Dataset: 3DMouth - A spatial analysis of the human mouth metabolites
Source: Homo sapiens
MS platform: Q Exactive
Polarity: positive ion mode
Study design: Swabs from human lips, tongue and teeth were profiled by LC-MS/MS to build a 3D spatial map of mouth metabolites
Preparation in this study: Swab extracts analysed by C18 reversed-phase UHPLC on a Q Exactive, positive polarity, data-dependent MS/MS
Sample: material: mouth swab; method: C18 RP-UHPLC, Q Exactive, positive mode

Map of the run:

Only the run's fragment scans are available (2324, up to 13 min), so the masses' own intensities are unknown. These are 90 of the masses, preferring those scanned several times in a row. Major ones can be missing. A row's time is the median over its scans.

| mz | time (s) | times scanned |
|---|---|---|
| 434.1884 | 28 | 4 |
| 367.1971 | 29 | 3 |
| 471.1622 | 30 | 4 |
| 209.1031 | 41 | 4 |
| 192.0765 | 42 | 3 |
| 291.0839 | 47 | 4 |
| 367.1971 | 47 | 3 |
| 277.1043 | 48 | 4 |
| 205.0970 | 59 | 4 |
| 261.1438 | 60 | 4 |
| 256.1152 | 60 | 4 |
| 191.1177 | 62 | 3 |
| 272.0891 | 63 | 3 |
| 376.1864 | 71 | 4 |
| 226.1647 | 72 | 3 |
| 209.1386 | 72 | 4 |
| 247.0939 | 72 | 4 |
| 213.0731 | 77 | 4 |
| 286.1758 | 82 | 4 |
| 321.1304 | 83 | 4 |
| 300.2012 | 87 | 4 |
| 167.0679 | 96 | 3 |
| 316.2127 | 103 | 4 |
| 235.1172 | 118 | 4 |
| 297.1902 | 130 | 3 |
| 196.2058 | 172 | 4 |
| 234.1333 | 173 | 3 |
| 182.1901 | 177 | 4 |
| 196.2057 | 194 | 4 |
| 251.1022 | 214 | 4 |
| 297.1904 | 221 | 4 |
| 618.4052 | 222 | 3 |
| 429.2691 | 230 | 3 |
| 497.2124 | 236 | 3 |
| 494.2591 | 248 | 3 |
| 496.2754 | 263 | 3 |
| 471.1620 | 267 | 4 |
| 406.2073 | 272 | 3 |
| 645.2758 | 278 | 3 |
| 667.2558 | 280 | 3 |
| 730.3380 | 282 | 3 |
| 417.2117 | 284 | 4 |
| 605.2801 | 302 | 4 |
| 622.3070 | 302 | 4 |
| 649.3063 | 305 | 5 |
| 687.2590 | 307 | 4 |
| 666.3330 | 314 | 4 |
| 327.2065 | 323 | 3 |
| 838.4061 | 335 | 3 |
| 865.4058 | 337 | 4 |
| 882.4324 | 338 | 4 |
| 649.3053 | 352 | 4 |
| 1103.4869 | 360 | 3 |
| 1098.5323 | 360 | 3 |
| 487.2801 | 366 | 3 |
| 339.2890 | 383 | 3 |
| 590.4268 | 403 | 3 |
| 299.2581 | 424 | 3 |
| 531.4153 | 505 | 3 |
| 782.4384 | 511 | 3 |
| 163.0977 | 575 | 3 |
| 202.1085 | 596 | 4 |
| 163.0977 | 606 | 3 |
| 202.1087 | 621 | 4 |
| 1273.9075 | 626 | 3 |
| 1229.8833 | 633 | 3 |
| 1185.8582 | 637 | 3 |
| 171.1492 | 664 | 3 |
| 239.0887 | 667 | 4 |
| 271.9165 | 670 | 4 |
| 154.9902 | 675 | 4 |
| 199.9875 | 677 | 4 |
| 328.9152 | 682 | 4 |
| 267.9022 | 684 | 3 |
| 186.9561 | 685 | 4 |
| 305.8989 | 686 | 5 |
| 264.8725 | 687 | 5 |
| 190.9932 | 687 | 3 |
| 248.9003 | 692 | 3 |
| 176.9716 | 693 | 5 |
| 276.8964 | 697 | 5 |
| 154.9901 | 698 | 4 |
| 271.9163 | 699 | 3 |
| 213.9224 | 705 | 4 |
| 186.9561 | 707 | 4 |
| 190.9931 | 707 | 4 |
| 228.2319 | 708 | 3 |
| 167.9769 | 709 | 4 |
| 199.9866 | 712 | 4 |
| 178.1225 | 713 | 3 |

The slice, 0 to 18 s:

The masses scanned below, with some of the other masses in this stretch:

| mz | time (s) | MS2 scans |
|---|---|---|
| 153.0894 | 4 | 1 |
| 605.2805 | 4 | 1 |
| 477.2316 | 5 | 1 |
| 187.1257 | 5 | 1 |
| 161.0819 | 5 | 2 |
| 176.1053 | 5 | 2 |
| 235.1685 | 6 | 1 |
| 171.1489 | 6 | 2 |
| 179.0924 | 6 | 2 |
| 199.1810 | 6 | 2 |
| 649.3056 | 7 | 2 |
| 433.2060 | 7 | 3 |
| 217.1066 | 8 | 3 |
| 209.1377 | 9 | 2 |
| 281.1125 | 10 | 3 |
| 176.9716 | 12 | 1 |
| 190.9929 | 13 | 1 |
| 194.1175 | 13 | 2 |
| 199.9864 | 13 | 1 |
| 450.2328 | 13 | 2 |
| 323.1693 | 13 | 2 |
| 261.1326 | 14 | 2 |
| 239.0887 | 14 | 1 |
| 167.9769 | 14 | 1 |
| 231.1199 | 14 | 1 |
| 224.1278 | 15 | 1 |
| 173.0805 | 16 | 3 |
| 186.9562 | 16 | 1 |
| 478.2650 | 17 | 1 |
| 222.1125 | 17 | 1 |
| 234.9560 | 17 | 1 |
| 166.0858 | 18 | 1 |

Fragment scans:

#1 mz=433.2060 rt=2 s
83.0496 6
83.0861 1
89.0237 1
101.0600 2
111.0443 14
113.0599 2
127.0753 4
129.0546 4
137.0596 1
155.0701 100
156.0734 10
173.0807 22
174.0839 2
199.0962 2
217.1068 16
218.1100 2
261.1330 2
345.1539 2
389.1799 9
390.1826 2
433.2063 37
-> Tentatively 1,4,7,14,17,20-hexaoxacyclohexacosane-8,13,21,26-tetrone, O=C1CCCCC(=O)OCCOCCOC(=O)CCCCC(=O)OCCOCCO1 (C20H32O10, [M+H]+). Likely class: Carboxylic acids and derivatives.
Fragment ions: 433.2063 precursor | 389.1799 C18H29O9+ | 217.1068 C10H17O5+ | 173.0807 C8H13O4+ | 129.0546 C6H9O3+ | 127.0753 C7H11O2+ | 111.0443 C6H7O2+ | 83.0496 C5H7O+
Candidates for C20H32O10 [M+H]+, with the chance of each: 67% 1,4,7,14,17,20-hexaoxacyclohexacosane-8,13,21,26-tetrone, O=C1CCCCC(=O)OCCOCCOC(=O)CCCCC(=O)OCCOCCO1 | 33% something else

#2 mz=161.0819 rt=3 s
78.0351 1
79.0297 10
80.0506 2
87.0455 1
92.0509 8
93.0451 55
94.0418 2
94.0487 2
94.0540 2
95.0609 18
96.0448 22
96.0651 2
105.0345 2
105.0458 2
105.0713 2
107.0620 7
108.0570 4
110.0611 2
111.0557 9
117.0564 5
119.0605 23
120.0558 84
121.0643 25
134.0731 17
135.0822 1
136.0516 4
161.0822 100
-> Composition C8H9N4+; not identified further.
Fragment ions: 161.0822 precursor | 121.0643 C6H7N3+• | 120.0558 C6H6N3+ | 119.0605 C7H7N2+ | 95.0609 C5H7N2+ | 93.0451 C5H5N2+ | 79.0297 C4H3N2+

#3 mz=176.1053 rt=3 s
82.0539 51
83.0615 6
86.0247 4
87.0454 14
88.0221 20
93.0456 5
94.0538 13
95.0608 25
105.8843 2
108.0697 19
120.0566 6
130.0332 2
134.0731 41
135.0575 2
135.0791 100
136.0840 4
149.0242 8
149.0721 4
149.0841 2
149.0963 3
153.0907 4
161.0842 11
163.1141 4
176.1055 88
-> Formula: undetermined. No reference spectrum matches.

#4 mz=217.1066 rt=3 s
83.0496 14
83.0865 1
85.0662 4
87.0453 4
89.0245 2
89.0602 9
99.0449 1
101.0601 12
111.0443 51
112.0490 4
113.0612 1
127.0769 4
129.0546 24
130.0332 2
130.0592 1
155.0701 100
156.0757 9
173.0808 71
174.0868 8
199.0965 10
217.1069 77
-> Composition C10H17O5+; not identified further.
Fragment ions: 217.1069 precursor | 199.0965 C10H15O4+ | 173.0808 C8H13O4+ | 129.0546 C6H9O3+ | 111.0443 C6H7O2+ | 101.0601 C5H9O2+ | 89.0602 C4H9O2+ | 83.0496 C5H7O+

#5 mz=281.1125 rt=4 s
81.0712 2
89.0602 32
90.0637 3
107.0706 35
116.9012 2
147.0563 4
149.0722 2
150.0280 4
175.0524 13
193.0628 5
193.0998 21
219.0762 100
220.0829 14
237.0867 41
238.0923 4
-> By mass alone: 107.0706 C4H11O3+, 89.0602 C4H9O2+. Candidate ion formulas, none certain: C13H17N2O5+, score 0.50. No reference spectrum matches.

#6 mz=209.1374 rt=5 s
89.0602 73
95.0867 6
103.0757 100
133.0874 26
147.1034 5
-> [M+H]+ of C9H20O5, probably COCCOCCOCCOCCO. Likely class: Organooxygen compounds.
Fragment ions: 103.0757 C5H11O2+ | 95.0867 C7H11+ | 89.0602 C4H9O2+
Candidates for C9H20O5 [M+H]+, with the chance of each: 71% COCCOCCOCCOCCO | 29% something else

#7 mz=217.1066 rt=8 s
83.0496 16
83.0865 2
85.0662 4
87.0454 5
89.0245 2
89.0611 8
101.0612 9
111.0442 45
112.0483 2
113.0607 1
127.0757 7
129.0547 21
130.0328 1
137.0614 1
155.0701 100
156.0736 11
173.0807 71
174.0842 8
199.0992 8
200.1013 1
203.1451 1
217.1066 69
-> Composition C10H17O5+; not identified further.
Fragment ions: 217.1066 precursor | 173.0807 C8H13O4+ | 129.0547 C6H9O3+ | 127.0757 C7H11O2+ | 111.0442 C6H7O2+ | 83.0496 C5H7O+

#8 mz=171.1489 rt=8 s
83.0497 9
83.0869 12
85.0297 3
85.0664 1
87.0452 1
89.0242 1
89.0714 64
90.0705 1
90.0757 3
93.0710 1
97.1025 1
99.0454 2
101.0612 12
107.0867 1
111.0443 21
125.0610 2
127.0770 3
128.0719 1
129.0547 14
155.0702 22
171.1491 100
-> Ion formula probably C9H19N2O+.

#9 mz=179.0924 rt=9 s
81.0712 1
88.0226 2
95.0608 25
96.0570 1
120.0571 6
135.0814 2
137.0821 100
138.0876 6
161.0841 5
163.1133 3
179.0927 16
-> Composition C8H11N4O+; not identified further.
Fragment ions: 179.0927 precursor | 137.0821 C6H9N4+ | 95.0608 C5H7N2+

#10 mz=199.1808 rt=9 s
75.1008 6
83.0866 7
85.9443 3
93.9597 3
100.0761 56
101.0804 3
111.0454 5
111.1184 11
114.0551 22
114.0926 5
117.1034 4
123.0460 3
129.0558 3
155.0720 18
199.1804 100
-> Ion formula probably C11H23N2O+. A better scan would help confirm this.
Fragment ions: 199.1804 precursor | 117.1034 C5H13N2O+ | 100.0761 C5H10NO+ | 83.0866 C6H11+

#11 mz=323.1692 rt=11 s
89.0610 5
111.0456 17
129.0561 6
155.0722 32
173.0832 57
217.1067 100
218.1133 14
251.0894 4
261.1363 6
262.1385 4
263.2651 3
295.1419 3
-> Composition C14H27O8+; not identified further. A better scan would help confirm this.

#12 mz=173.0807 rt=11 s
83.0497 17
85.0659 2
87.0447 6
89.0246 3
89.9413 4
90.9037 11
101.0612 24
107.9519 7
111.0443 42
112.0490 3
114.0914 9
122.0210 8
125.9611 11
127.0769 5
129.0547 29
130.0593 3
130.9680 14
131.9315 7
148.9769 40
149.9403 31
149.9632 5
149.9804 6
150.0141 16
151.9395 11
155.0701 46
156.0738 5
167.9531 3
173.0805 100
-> Composition C8H13O4+; not identified further. May be an in-source fragment.

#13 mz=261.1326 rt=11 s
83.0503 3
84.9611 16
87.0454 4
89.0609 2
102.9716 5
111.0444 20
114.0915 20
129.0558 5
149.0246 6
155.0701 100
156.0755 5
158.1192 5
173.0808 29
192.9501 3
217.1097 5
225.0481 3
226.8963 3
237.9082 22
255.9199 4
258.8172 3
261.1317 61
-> Reads as magnesium adduct ion (MgC12H19N3O2+).

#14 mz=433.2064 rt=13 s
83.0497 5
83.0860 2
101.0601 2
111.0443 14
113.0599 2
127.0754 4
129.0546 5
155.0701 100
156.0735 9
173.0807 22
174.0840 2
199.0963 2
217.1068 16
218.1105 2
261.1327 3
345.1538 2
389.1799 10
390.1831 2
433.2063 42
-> Composition C20H33O10+; not identified further.
Fragment ions: 433.2063 precursor | 389.1799 C18H29O9+ | 217.1068 C10H17O5+ | 173.0807 C8H13O4+ | 129.0546 C6H9O3+ | 127.0754 C7H11O2+ | 111.0443 C6H7O2+ | 83.0497 C5H7O+

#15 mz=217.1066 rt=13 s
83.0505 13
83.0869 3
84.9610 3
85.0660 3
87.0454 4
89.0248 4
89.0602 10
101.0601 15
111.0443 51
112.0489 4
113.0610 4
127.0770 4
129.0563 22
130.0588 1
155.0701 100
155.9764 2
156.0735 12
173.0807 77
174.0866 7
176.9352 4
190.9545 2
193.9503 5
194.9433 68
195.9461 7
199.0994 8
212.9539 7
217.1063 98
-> Tentatively Lactone G (AA-DEG), O=C1CCCCC(=O)OCCOCCO1 (C10H16O5, [M+H]+). A better scan would help confirm this.
Fragment ions: 217.1063 precursor | 173.0807 C8H13O4+ | 111.0443 C6H7O2+ | 101.0601 C5H9O2+ | 89.0602 C4H9O2+
Candidates for C10H16O5 [M+H]+, with the chance of each: 58% Lactone G (AA-DEG), O=C1CCCCC(=O)OCCOCCO1 | 42% something else

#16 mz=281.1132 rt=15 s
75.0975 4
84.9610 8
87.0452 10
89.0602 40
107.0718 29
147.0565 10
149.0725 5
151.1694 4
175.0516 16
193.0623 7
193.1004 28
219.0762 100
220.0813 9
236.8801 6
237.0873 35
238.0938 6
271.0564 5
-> Ion formula probably C13H17N2O5+. A better scan would help confirm this.
Fragment ions: 237.0873 C11H13N2O4+ | 219.0762 C11H11N2O3+ | 147.0565 C8H7N2O+ | 89.0602 C4H9O2+
Candidates for C13H18N2O6 [M+H-H2O]+, with the chance of each: 21% Cc1ccc(NC(=O)OCCO)cc1NC(=O)OCCO | 79% something else

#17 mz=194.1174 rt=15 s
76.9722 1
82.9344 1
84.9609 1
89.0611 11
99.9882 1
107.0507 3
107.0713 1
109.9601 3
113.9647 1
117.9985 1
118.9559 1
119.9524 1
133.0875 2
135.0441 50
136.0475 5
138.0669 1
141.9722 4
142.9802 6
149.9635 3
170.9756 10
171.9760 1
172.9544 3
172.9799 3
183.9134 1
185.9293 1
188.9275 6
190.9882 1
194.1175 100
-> Ion formula probably C11H16NO2+. A better scan would help confirm this.
Fragment ions: 194.1175 precursor | 135.0441 C8H7O2+

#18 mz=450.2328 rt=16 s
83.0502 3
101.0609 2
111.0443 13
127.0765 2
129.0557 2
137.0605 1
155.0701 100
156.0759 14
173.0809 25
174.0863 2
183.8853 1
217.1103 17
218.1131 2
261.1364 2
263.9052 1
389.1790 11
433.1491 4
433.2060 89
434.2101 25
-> [M+NH4]+ of C20H32O10, probably 1,4,7,14,17,20-hexaoxacyclohexacosane-8,13,21,26-tetrone, O=C1CCCCC(=O)OCCOCCOC(=O)CCCCC(=O)OCCOCCO1. Likely class: Carboxylic acids and derivatives.
Fragment ions: 433.2060 C20H33O10+ | 217.1103 C13H15NO2+• | 173.0809 C8H13O4+ | 111.0443 C6H7O2+
Candidates for C20H32O10 [M+NH4]+, with the chance of each: 74% 1,4,7,14,17,20-hexaoxacyclohexacosane-8,13,21,26-tetrone, O=C1CCCCC(=O)OCCOCCOC(=O)CCCCC(=O)OCCOCCO1 | 26% something else

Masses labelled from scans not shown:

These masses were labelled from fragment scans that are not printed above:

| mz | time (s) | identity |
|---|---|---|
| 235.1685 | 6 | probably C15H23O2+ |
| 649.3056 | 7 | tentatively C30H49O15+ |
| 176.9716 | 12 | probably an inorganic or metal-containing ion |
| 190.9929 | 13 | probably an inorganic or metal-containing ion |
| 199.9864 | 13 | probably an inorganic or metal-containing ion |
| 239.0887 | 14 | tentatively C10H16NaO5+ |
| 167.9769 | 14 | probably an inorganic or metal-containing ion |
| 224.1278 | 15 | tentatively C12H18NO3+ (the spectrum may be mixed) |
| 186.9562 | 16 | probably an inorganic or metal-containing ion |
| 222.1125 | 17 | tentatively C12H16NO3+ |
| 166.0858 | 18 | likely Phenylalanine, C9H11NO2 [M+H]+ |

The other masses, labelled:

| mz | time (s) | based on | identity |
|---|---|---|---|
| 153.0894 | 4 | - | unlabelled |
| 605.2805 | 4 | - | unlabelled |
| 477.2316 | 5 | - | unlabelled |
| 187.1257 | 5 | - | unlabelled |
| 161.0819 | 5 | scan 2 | C8H9N4+ |
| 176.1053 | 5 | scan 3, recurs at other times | unlabelled (perhaps background, or a peak's tail) |
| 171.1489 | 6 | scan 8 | tentatively C9H19N2O+ |
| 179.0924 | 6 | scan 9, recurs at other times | C8H11N4O+ (perhaps background, or a peak's tail) |
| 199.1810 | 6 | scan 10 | tentatively C11H23N2O+ |
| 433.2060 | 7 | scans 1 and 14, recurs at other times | tentatively 1,4,7,14,17,20-hexaoxacyclohexacosane-8,13,21,26-tetrone, C20H32O10 [M+H]+, usually a lab contaminant (perhaps background, or a peak's tail) |
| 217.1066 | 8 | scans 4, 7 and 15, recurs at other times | tentatively Lactone G (AA-DEG), C10H16O5 [M+H]+, usually a lab contaminant (perhaps background, or a peak's tail) |
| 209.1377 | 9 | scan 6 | likely COCCOCCOCCOCCO, C9H20O5 [M+H]+, usually a lab contaminant |
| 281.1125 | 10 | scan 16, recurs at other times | tentatively C13H17N2O5+ (perhaps background, or a peak's tail) |
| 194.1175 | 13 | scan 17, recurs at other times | tentatively C11H16NO2+ (perhaps background, or a peak's tail) |
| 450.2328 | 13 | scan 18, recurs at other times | likely 1,4,7,14,17,20-hexaoxacyclohexacosane-8,13,21,26-tetrone, C20H32O10 [M+NH4]+, usually a lab contaminant (perhaps background, or a peak's tail) |
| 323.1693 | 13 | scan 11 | probably C14H27O8+ |
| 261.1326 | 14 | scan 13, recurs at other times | probably a magnesium adduct ion (perhaps background, or a peak's tail) |
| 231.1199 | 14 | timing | probably [M+Na]+ of the molecule that gives 209.1377 (likely COCCOCCOCCOCCO), usually a lab contaminant |
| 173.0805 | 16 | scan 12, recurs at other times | probably C8H13O4+ (perhaps background, or a peak's tail) |
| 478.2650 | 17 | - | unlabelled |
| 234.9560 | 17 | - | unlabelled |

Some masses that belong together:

- At 9 s, 2 masses probably come from one molecule, likely COCCOCCOCCOCCO (C9H20O5), usually a lab contaminant: 209.1377 [M+H]+ and 231.1199 [M+Na]+.